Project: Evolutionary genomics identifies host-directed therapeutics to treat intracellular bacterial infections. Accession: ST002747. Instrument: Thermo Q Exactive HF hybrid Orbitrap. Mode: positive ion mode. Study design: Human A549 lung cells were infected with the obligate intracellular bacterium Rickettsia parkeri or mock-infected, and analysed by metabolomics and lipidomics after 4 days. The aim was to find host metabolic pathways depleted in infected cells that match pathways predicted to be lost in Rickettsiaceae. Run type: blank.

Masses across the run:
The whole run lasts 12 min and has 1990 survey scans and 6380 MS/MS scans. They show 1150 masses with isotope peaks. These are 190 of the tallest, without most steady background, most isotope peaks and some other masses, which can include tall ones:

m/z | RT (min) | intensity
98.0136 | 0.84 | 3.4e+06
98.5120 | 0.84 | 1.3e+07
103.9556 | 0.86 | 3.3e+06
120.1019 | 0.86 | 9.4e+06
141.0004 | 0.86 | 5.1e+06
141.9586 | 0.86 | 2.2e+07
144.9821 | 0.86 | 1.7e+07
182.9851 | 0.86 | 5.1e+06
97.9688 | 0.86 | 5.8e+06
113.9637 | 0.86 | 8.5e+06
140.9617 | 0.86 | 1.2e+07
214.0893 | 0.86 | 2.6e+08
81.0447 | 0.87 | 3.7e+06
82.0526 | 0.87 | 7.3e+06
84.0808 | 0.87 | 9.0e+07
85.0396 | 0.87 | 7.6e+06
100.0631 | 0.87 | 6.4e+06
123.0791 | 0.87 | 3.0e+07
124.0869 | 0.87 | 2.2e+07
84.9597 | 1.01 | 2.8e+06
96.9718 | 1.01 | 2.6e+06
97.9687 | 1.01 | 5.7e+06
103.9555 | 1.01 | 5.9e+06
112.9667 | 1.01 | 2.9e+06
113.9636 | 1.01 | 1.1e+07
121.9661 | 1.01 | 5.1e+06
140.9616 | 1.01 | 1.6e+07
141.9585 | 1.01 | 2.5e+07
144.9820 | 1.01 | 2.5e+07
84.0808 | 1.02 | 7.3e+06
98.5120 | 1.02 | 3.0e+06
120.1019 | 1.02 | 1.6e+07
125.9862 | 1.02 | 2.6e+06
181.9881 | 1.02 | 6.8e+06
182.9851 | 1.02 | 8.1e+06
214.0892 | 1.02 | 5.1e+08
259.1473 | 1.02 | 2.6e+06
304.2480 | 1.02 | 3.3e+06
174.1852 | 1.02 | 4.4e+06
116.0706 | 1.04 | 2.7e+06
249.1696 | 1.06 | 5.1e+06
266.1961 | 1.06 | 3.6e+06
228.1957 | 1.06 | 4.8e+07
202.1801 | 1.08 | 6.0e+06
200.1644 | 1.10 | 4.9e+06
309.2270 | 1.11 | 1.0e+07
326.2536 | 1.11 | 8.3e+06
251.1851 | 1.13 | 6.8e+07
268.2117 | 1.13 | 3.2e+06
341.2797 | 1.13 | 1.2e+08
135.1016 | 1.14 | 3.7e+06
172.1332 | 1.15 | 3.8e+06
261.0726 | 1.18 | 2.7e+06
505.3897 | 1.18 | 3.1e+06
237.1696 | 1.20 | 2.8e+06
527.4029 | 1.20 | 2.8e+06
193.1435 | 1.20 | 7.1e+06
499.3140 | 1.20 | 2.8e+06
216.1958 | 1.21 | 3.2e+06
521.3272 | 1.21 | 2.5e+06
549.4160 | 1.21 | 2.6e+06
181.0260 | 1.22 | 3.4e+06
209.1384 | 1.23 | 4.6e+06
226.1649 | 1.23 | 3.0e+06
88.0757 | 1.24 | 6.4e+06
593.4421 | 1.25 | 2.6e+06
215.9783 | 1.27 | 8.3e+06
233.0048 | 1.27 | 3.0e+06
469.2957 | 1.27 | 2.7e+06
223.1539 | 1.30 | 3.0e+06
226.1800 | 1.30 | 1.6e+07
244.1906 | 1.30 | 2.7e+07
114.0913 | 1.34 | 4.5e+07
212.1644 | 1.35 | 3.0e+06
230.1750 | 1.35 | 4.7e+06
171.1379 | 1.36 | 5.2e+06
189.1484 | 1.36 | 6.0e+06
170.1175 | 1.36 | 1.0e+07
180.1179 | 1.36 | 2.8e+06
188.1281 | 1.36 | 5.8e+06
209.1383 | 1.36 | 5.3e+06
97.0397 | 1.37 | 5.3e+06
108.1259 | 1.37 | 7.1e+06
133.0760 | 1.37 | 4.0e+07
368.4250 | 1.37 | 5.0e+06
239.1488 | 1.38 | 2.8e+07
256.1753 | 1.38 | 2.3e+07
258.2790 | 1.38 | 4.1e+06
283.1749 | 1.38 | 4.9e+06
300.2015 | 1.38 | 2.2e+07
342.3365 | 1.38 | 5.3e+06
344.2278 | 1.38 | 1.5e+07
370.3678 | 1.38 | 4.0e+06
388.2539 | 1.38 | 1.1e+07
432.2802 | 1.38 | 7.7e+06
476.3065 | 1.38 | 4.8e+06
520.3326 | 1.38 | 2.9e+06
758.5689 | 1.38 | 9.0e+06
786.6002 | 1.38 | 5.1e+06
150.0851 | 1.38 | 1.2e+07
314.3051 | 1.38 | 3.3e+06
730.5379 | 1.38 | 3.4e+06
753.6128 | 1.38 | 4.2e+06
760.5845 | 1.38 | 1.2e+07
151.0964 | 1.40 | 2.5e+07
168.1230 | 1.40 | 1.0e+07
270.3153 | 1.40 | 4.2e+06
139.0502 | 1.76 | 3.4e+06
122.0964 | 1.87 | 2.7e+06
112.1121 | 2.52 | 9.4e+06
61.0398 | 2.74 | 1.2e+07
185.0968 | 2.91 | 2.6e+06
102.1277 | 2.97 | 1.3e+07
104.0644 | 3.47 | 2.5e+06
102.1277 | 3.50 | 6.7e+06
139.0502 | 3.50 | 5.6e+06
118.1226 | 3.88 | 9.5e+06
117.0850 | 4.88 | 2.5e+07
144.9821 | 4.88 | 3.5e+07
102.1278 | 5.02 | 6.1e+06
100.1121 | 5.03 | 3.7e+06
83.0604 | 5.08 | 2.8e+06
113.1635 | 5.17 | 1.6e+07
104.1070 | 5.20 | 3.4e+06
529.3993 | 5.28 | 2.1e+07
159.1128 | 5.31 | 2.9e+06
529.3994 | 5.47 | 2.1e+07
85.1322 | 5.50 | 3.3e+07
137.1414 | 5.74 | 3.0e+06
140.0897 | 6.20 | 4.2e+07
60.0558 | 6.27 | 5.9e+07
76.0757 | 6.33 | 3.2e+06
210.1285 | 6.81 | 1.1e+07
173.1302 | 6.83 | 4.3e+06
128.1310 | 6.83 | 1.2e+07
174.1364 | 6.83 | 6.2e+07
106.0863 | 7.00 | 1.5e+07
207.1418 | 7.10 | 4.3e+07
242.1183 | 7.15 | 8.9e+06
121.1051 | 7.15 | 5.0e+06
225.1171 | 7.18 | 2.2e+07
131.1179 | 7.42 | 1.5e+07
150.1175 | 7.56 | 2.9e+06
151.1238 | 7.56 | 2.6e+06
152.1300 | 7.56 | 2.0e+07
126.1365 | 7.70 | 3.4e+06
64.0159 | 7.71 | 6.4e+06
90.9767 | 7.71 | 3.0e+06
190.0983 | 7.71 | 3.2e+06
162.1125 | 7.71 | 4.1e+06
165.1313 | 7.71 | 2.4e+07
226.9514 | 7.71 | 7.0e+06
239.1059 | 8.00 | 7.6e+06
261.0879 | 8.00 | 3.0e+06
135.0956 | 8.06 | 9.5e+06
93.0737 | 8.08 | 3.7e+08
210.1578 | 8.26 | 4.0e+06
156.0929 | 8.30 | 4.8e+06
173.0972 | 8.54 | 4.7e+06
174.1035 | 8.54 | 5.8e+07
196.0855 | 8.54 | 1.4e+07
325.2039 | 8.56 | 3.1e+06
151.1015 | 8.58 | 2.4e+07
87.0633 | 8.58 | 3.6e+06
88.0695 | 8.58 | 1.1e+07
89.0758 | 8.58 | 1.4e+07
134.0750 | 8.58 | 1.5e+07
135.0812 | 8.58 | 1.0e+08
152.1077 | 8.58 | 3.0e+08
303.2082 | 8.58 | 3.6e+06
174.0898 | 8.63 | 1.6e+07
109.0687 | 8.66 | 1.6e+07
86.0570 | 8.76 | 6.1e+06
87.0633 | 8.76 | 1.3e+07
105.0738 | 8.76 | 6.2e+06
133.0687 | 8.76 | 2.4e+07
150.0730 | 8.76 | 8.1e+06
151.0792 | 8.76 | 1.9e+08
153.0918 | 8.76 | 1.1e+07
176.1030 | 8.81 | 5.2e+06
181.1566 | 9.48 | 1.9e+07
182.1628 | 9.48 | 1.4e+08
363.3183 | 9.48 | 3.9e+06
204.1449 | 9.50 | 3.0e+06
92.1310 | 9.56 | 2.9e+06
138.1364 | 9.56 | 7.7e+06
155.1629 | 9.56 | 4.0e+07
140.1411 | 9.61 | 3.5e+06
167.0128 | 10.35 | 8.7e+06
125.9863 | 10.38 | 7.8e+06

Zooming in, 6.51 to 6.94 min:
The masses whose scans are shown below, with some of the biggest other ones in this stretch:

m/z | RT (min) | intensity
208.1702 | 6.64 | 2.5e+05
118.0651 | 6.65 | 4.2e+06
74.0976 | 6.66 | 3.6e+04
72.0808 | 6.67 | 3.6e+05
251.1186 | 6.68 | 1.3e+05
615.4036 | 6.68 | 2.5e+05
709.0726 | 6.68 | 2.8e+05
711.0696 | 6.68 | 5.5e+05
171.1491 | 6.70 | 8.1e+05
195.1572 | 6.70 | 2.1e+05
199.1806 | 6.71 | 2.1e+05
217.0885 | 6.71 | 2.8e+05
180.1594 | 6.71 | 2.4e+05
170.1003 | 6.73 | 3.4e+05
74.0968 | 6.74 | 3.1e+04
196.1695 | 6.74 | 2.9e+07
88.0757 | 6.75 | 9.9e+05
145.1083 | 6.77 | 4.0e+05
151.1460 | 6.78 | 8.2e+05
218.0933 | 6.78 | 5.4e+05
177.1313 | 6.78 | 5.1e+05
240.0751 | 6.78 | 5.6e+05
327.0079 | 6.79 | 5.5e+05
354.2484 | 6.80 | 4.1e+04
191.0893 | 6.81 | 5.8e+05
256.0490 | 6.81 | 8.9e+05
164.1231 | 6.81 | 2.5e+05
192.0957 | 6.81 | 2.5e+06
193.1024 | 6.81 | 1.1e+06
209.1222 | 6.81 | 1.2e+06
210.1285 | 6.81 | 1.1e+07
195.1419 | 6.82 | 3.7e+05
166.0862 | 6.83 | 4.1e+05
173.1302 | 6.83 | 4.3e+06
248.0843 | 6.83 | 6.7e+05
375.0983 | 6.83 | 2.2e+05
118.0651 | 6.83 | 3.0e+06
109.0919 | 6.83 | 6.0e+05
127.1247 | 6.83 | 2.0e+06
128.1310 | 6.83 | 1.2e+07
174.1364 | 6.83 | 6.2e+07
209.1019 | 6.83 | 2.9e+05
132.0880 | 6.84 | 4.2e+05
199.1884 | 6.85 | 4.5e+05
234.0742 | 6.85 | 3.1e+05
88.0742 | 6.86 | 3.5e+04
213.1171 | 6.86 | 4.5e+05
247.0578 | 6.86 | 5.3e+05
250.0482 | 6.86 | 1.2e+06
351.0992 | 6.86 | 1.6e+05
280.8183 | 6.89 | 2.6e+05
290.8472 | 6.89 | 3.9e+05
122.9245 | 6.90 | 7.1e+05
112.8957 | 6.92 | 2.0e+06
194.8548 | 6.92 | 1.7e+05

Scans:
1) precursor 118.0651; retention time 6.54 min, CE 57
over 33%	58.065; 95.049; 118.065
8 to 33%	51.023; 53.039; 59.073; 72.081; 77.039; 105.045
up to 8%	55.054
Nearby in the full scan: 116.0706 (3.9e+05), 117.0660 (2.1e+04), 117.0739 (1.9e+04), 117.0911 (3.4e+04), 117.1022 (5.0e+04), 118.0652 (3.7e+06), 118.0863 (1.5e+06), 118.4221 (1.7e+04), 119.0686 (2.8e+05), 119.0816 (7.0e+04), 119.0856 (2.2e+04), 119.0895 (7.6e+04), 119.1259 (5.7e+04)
The ion is C8H8N+.

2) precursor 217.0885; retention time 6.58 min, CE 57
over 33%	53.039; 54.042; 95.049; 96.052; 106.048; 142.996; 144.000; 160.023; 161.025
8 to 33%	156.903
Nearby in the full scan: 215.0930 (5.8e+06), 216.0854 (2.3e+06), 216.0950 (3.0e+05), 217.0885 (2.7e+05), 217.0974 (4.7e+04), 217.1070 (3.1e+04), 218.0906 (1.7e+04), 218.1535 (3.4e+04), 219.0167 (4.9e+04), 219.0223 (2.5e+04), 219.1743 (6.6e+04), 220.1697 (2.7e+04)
Likely magnesium adduct ion: MgC4H16N3O4Na+.

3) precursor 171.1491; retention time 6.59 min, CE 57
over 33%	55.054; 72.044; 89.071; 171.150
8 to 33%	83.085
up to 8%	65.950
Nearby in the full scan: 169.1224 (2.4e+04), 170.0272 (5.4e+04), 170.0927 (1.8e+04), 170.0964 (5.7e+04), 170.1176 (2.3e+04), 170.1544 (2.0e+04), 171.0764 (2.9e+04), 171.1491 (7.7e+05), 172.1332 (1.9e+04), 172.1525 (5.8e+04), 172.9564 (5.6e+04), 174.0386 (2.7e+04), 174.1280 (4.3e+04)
C9H19N2O+; most likely C9H18N2O as [M+H]+. No structure assigned.
Peak assignments:
171.150 C9H19N2O+ (precursor)
89.071 C3H9N2O+ (loss of C6H10)
83.085 C6H11+ (loss of C3H8N2O)
72.044 C3H6NO+ (loss of C6H13N)
55.054 C4H7+
Structure candidates for C9H18N2O [M+H]+, most likely first:
3-Cyclohexyl-1,1-dimethylurea, CN(C)C(=O)NC1CCCCC1 28%
none of these 72%

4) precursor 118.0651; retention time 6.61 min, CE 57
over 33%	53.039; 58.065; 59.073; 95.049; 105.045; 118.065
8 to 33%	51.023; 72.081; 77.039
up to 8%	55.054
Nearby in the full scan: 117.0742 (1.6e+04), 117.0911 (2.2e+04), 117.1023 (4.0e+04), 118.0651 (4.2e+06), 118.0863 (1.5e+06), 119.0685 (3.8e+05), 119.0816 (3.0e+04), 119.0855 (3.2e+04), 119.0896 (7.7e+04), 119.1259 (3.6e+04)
The ion is C8H8N+.

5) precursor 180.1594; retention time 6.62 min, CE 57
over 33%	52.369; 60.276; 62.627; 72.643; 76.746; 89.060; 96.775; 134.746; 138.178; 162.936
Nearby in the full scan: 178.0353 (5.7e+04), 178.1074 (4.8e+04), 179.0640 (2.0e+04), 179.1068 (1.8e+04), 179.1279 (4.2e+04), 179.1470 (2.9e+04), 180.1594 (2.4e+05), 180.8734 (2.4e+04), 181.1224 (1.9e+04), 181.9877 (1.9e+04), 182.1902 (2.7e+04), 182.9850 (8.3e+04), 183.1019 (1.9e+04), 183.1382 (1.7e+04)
Ion formula probably C8H22NO3+. Much of the strong signal is not assigned to this ion.

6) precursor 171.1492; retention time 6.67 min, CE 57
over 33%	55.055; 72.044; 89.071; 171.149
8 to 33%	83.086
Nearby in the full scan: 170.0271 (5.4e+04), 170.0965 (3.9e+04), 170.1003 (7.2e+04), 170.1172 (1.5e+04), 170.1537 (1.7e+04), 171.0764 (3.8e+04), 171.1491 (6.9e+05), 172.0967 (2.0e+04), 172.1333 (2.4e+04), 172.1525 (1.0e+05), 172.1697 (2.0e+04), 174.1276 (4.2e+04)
C9H19N2O+; most likely C9H18N2O as [M+H]+. No structure assigned.
Peak assignments:
171.149 C9H19N2O+ (precursor)
89.071 C3H9N2O+ (loss of C6H10)
83.086 C6H11+ (loss of C3H8N2O)
72.044 C3H6NO+ (loss of C6H13N)
55.055 C4H7+
Structure candidates for C9H18N2O [M+H]+, most likely first:
3-Cyclohexyl-1,1-dimethylurea, CN(C)C(=O)NC1CCCCC1 28%
none of these 72%

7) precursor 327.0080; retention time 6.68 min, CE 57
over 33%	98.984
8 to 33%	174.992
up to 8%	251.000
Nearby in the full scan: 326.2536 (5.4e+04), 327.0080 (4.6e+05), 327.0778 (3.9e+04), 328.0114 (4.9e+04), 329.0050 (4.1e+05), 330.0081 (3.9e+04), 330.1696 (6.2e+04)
Ion formula probably C9H19Cl3O4P+.
Structure candidates for C9H18Cl3O4P [M+H]+, most likely first:
Tris(2-chloropropyl) phosphate, CC(Cl)COP(=O)(OCC(C)Cl)OCC(C)Cl 39%
Tris(1-chloro-2-propyl)phosphate, CC(CCl)OP(=O)(OC(C)CCl)OC(C)CCl 17%
bis(1-chloropropan-2-yl) 2-chloropropyl phosphate, CC(Cl)COP(=O)(OC(C)CCl)OC(C)CCl 6%
1-chloropropan-2-yl bis(2-chloropropyl) phosphate, CC(Cl)COP(=O)(OCC(C)Cl)OC(C)CCl 4%
Tris(3-chloropropyl) phosphate, O=P(OCCCCl)(OCCCCl)OCCCCl 4%
none of these 30%

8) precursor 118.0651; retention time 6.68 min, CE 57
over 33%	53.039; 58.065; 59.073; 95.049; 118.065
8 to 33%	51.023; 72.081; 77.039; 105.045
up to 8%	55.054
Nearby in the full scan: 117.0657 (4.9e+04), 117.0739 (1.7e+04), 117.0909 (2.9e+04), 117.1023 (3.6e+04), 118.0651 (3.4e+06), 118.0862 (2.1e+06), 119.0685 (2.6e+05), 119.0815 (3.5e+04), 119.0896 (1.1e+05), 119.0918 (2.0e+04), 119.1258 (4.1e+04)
The ion is C8H8N+.

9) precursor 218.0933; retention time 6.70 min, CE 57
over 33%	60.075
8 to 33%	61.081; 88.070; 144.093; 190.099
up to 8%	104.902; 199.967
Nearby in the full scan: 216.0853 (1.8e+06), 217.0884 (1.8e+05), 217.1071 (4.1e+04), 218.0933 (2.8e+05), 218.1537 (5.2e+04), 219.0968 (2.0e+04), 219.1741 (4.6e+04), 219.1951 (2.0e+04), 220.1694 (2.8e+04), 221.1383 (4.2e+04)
Mass differences fit CO to 190.099, C2H2O3 to 144.093.

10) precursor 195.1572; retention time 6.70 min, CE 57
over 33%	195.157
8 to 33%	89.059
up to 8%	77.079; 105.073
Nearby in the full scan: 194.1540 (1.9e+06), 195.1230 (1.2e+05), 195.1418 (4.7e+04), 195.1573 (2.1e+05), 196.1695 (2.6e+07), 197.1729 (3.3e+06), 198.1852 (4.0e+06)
The ion is C12H20NO+. The selected precursor is its M+1 isotope peak.

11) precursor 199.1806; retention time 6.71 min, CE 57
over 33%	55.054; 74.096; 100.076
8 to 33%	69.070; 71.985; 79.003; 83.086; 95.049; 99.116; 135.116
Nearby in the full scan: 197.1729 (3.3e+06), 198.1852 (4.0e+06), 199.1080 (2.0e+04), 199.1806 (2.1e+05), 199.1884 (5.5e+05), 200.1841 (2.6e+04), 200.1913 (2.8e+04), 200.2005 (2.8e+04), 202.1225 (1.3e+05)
Tentative formulas, best first: C11H23N2O+ 0.93. The first would be C11H22N2O as [M+H]+. Under C11H23N2O+: fragments: 135.116 C10H15+, 100.076 C5H10NO+, 99.116 C7H15+, 95.049 C6H7O+, 83.086 C6H11+, 74.096 C4H12N+, 69.070 C5H9+, 55.054 C4H7+. The spectrum may be mixed.

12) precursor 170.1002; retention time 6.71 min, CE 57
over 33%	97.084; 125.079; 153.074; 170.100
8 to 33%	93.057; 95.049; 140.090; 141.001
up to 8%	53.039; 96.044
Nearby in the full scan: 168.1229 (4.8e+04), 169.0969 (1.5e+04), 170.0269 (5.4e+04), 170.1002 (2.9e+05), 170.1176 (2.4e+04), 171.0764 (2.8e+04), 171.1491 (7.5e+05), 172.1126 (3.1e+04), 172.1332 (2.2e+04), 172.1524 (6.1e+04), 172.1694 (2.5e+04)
Mass differences fit NH3 to 153.074, CH2O to 140.090, CH3NO to 125.079. Fragments with one fitting formula: 53.039 C4H5+.

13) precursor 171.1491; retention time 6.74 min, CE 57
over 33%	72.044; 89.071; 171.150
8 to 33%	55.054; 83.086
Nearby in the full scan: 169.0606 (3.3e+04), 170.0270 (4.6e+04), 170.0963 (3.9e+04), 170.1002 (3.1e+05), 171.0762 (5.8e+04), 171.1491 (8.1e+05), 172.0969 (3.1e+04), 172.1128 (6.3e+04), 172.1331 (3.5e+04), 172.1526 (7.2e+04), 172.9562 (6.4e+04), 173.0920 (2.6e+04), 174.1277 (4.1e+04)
C9H19N2O+; most likely C9H18N2O as [M+H]+. No structure assigned.
Peak assignments:
171.150 C9H19N2O+ (precursor)
89.071 C3H9N2O+ (loss of C6H10)
83.086 C6H11+ (loss of C3H8N2O)
72.044 C3H6NO+ (loss of C6H13N)
55.054 C4H7+
Structure candidates for C9H18N2O [M+H]+, most likely first:
3-Cyclohexyl-1,1-dimethylurea, CN(C)C(=O)NC1CCCCC1 28%
none of these 72%

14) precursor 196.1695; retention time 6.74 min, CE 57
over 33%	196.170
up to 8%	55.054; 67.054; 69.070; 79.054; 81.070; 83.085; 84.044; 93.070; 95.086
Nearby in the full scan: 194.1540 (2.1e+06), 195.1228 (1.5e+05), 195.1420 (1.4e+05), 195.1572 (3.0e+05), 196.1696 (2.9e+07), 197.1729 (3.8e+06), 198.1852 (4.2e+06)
C12H22NO+; most likely C12H21NO as [M+H]+. No structure assigned.
Peak assignments:
196.170 C12H22NO+ (precursor)
95.086 C7H11+
93.070 C7H9+
84.044 C4H6NO+
83.085 C6H11+
81.070 C6H9+
79.054 C6H7+
69.070 C5H9+
67.054 C5H7+
55.054 C4H7+
Structure candidates for C12H21NO [M+H]+, most likely first:
5-[(E)-oct-1-enyl]pyrrolidin-2-one, CCCCCCC=CC1CCC(=O)N1 17%
none of these 83%

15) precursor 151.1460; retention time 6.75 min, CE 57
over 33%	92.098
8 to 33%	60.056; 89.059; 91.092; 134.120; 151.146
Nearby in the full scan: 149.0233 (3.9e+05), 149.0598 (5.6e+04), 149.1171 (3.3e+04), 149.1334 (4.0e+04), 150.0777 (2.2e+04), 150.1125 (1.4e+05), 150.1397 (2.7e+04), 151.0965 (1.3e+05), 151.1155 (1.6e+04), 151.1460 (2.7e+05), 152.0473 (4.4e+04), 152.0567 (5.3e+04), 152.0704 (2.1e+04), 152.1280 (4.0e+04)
Mass differences fit NH3 to 134.120.

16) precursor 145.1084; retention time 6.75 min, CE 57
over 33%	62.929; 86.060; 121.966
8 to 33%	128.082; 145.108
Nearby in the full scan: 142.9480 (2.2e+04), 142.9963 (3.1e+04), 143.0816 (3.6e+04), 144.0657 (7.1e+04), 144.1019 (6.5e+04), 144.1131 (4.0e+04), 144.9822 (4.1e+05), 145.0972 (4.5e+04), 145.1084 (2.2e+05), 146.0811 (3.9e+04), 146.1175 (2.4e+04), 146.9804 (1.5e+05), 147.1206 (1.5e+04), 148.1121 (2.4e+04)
Tentatively 4-guanidinobutanamide, NC(=O)CCCN=C(N)N (C5H12N4O, [M+H]+). Much of the strong signal is not assigned to this ion. The spectrum may be mixed.

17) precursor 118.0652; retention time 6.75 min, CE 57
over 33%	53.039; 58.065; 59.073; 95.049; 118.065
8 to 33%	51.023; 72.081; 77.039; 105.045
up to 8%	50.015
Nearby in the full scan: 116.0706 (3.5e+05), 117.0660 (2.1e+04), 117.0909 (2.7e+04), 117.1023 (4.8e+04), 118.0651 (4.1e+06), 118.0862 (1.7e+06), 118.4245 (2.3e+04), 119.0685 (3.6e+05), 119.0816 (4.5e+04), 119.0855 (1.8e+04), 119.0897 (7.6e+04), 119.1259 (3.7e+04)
The ion is C8H8N+.

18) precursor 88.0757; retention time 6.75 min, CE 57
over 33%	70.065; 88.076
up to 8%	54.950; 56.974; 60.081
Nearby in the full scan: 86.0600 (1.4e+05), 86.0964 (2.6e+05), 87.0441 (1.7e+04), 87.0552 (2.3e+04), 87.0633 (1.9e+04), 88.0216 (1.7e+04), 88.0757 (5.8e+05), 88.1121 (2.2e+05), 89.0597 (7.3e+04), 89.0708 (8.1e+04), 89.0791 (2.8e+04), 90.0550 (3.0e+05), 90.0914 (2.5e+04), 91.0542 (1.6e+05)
The ion is C4H10NO+.
Peak assignments:
88.076 C4H10NO+ (precursor)
70.065 C4H8N+ (loss of H2O)
60.081 C3H10N+ (loss of CO)
Structure candidates for C4H9NO [M+H]+, most likely first:
2-(1-Aziridinyl)ethanol, OCCN1CC1 4%
1-aminocyclobutan-1-ol, NC1(O)CCC1 4%
1-(methylamino)prop-2-en-1-ol, C=CC(O)NC 3%
none of these 89%

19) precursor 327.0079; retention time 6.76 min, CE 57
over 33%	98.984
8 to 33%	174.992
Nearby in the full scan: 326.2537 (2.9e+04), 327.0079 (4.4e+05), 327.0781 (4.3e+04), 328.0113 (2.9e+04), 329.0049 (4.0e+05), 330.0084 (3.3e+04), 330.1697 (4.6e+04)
Ion formula probably C9H19Cl3O4P+.

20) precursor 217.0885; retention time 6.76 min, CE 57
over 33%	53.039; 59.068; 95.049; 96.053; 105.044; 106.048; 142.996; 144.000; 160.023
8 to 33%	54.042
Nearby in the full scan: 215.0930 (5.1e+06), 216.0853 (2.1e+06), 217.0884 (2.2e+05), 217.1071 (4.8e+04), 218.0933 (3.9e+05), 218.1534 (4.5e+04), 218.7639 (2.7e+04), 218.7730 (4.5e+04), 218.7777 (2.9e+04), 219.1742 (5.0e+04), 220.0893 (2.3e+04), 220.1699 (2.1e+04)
Likely magnesium adduct ion: MgC4H16N3O4Na+.

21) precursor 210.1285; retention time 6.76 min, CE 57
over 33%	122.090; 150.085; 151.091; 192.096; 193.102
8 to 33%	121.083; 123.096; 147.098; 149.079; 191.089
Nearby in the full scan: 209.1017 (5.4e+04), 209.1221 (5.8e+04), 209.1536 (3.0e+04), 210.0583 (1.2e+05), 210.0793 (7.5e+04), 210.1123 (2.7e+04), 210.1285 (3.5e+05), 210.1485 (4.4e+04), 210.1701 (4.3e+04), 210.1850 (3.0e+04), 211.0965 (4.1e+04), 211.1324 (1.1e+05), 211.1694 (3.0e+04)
Mass differences fit NH3 to 193.102. The spectrum may be mixed.

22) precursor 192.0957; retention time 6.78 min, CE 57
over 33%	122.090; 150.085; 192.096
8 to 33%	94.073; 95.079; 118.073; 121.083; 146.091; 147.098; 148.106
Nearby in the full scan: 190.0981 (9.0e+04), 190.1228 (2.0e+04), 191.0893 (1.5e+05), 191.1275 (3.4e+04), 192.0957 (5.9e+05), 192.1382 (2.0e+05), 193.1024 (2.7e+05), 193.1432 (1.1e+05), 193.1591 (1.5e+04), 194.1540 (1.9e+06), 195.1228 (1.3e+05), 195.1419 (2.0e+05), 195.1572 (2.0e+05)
Mass differences fit C2H2O to 150.085, CO2 to 148.106.

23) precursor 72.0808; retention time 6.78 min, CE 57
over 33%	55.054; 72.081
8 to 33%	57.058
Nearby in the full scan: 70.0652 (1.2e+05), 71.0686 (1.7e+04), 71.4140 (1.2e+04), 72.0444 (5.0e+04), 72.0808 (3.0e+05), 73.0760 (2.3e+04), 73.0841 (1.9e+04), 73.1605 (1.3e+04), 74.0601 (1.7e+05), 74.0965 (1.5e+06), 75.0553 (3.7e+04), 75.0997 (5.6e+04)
The ion is C4H10N+. May be an in-source fragment.
Peak assignments:
72.081 C4H10N+ (precursor)
55.054 C4H7+ (loss of NH3)

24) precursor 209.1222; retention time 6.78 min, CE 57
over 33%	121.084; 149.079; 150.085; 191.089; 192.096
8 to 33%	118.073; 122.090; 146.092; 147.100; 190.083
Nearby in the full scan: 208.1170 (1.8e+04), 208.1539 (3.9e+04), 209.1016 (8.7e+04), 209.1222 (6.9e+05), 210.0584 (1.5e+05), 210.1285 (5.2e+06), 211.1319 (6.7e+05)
Mass differences fit NH3 to 192.096.

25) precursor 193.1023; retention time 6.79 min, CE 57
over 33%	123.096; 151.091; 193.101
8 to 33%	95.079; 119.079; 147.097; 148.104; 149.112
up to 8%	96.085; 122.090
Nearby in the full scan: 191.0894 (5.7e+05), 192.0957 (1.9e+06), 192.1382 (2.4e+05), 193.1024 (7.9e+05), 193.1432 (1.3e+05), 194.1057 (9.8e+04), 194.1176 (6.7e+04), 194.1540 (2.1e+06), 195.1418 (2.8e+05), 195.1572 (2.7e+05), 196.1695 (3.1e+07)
Mass differences fit C2H2O to 151.091, CO2 to 149.112, CH2O2 to 147.097.

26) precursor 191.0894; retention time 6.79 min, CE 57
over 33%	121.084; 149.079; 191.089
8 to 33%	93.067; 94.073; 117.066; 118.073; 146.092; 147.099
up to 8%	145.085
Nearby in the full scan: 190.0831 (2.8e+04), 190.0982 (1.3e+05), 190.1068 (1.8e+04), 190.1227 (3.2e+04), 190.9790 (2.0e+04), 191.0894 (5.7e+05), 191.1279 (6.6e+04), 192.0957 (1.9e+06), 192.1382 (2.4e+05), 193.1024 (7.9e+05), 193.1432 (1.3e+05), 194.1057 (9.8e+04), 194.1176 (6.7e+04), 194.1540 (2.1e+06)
Mass differences fit C2H2O to 149.079, CO2 to 147.099. Fragments with one fitting formula: 146.092 C5H12N3O2+.

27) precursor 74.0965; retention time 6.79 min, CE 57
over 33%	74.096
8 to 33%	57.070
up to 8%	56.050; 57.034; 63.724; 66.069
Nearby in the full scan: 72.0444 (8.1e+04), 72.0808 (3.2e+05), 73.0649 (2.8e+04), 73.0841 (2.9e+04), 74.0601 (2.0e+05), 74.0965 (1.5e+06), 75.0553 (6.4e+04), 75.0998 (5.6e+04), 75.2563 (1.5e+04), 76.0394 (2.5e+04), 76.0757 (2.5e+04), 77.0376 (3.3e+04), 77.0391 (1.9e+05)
The ion is C4H12N+. Class: Organonitrogen compounds. May be an in-source fragment.
Peak assignments:
74.096 C4H12N+ (precursor)
57.070 C4H9+ (loss of NH3)

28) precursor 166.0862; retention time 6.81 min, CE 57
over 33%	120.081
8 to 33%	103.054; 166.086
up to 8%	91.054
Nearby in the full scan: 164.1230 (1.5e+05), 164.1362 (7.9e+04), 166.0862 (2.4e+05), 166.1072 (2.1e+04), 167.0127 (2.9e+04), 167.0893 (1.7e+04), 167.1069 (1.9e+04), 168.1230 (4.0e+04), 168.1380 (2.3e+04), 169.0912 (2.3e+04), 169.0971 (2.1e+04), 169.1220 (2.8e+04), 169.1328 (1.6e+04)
[M+H]+ of C9H11NO2: Phenylalanine, NC(Cc1ccccc1)C(=O)O. Class: Carboxylic acids and derivatives.
Peak assignments:
166.086 C9H12NO2+ (precursor)
120.081 C8H10N+ phenylalanine immonium
103.054 C8H7+ (loss of CH5NO2)
91.054 C7H7+ benzyl/tropylium
Structure candidates for C9H11NO2 [M+H]+, most likely first:
Phenylalanine, NC(Cc1ccccc1)C(=O)O 95%
none of these 5%

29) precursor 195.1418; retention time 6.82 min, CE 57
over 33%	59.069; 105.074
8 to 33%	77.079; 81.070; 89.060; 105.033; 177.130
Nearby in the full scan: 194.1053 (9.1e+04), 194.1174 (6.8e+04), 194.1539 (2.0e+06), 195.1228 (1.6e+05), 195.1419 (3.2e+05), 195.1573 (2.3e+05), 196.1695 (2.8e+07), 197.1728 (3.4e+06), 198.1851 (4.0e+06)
Not annotated. The spectrum may be mixed.

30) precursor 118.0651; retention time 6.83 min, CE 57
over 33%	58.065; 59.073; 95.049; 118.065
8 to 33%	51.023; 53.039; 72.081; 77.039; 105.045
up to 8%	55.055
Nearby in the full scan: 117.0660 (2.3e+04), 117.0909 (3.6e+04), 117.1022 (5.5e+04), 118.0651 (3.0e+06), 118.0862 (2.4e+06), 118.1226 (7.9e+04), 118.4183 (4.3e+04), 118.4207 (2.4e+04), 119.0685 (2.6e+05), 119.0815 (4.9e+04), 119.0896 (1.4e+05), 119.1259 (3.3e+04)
The ion is C8H8N+.

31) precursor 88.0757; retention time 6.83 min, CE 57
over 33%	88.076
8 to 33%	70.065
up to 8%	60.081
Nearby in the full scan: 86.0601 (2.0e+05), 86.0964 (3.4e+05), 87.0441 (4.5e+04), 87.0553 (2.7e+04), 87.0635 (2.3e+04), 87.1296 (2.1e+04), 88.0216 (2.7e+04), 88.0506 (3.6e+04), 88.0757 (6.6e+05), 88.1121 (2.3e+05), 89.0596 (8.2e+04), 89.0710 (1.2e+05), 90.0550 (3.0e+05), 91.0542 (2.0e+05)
C4H10NO+; most likely C4H9NO as [M+H]+. No structure assigned.
Peak assignments:
88.076 C4H10NO+ (precursor)
70.065 C4H8N+ (loss of H2O)
60.081 C3H10N+ (loss of CO)

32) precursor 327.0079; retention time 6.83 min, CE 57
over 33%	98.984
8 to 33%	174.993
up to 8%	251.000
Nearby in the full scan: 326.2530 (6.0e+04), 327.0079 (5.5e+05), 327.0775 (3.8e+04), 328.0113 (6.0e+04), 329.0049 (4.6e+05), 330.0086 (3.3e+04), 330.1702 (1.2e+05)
Ion formula probably C9H19Cl3O4P+.
Structure candidates for C9H18Cl3O4P [M+H]+, most likely first:
Tris(2-chloropropyl) phosphate, CC(Cl)COP(=O)(OCC(C)Cl)OCC(C)Cl 39%
Tris(1-chloro-2-propyl)phosphate, CC(CCl)OP(=O)(OC(C)CCl)OC(C)CCl 17%
bis(1-chloropropan-2-yl) 2-chloropropyl phosphate, CC(Cl)COP(=O)(OC(C)CCl)OC(C)CCl 6%
1-chloropropan-2-yl bis(2-chloropropyl) phosphate, CC(Cl)COP(=O)(OCC(C)Cl)OC(C)CCl 4%
Tris(3-chloropropyl) phosphate, O=P(OCCCCl)(OCCCCl)OCCCCl 4%
none of these 30%

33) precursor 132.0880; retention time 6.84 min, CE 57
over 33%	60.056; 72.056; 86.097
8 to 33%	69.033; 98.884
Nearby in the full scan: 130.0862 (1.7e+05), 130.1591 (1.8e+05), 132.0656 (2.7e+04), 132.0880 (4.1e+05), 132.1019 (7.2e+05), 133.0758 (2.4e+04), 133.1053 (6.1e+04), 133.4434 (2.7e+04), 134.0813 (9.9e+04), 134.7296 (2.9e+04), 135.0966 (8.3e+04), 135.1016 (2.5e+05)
C3H10N5O+; most likely C3H9N5O as [M+H]+. No structure assigned. The spectrum may be mixed.
Structure candidates for C3H9N5O [M+H]+, most likely first:
(diaminomethylideneamino)methylurea, NC(=O)NCN=C(N)N 44%
N=C(N)N(CO)C(=N)N (in silico) 3%
none of these 53%

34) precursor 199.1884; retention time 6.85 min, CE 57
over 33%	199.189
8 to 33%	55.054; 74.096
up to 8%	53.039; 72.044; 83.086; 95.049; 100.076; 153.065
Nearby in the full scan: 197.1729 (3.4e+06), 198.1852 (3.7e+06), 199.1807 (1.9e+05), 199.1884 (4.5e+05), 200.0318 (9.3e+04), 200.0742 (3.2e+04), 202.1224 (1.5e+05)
Ion formula probably C12H24NO+. The selected precursor is its M+1 isotope peak.

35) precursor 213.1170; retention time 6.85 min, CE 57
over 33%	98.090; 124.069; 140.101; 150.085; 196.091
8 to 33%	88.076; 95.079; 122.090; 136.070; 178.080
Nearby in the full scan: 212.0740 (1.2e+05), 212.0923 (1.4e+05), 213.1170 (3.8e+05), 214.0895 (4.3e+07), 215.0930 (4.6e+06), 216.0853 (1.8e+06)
Mass differences fit NH3 to 196.091, H2O + NH3 to 178.080.

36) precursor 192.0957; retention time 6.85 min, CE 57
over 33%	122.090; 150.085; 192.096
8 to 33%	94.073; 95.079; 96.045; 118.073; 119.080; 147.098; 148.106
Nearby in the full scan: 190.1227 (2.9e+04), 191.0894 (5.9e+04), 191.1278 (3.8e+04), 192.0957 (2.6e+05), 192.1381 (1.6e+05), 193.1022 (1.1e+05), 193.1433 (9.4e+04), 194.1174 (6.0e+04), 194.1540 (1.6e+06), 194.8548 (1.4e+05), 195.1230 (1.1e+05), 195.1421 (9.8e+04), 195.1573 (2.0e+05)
Mass differences fit C2H2O to 150.085, CO2 to 148.106.

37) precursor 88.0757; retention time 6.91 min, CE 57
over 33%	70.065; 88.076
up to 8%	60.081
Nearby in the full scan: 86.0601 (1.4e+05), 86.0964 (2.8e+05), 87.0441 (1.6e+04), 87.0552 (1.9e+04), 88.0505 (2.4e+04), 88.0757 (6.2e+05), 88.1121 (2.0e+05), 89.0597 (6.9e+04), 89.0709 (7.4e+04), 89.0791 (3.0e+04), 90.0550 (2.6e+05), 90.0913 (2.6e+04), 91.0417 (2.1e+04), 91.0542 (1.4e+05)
C4H10NO+; most likely C4H9NO as [M+H]+. No structure assigned.
Peak assignments:
88.076 C4H10NO+ (precursor)
70.065 C4H8N+ (loss of H2O)
60.081 C3H10N+ (loss of CO)

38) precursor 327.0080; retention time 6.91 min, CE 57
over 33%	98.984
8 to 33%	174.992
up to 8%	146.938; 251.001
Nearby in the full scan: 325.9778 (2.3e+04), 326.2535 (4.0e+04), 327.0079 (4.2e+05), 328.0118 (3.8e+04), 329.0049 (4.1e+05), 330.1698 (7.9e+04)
Ion formula probably C9H19Cl3O4P+.

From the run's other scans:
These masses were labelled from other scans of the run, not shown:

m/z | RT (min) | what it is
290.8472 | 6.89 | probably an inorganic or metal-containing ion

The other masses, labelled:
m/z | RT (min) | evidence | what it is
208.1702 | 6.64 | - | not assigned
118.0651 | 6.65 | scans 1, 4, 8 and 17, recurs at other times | probably C8H8N+ (perhaps background, or a peak's tail)
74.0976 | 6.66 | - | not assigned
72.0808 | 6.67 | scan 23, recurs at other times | C4H10N+ (perhaps background, or a peak's tail)
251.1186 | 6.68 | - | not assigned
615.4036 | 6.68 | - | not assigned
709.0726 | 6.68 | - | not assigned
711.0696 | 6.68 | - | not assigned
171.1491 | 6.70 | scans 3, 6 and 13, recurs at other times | probably C9H18N2O [M+H]+ (perhaps background, or a peak's tail)
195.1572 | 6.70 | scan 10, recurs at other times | perhaps an isotope peak of C12H20NO+ (perhaps background, or a peak's tail)
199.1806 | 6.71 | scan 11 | not assigned
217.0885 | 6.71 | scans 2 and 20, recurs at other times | probably a magnesium adduct ion (perhaps background, or a peak's tail)
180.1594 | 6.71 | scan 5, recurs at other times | tentatively C8H22NO3+ (the spectrum may be mixed) (perhaps background, or a peak's tail)
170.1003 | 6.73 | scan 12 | not assigned
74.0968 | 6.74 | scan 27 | C4H12N+
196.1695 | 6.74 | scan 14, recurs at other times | probably C12H21NO [M+H]+ (perhaps background, or a peak's tail)
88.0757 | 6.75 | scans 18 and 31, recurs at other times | probably C4H9NO [M+H]+ (perhaps background, or a peak's tail)
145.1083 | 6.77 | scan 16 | tentatively 4-guanidinobutanamide, C5H12N4O [M+H]+ (the spectrum may be mixed)
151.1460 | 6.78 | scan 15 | not assigned
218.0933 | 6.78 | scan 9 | not assigned
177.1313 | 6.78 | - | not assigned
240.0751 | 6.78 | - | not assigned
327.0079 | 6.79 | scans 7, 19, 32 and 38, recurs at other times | tentatively C9H19Cl3O4P+ (perhaps background, or a peak's tail)
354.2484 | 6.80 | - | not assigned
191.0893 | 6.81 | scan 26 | not assigned
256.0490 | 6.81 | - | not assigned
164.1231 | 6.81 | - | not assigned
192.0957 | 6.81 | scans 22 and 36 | not assigned
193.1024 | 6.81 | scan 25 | not assigned
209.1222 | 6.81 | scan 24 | not assigned
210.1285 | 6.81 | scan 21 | not assigned
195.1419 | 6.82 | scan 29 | not assigned
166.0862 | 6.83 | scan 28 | Phenylalanine, C9H11NO2 [M+H]+
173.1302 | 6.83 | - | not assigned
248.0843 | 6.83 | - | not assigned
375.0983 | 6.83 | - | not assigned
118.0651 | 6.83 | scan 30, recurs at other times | probably C8H8N+ (perhaps background, or a peak's tail)
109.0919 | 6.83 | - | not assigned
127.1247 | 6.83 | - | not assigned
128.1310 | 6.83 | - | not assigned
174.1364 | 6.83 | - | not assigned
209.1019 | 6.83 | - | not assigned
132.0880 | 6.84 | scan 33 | probably C3H9N5O [M+H]+ (the spectrum may be mixed)
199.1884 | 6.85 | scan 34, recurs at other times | perhaps an isotope peak of C12H24NO+ (perhaps background, or a peak's tail)
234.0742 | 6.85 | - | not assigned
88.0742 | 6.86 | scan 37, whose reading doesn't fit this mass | not assigned
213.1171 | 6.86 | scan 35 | not assigned
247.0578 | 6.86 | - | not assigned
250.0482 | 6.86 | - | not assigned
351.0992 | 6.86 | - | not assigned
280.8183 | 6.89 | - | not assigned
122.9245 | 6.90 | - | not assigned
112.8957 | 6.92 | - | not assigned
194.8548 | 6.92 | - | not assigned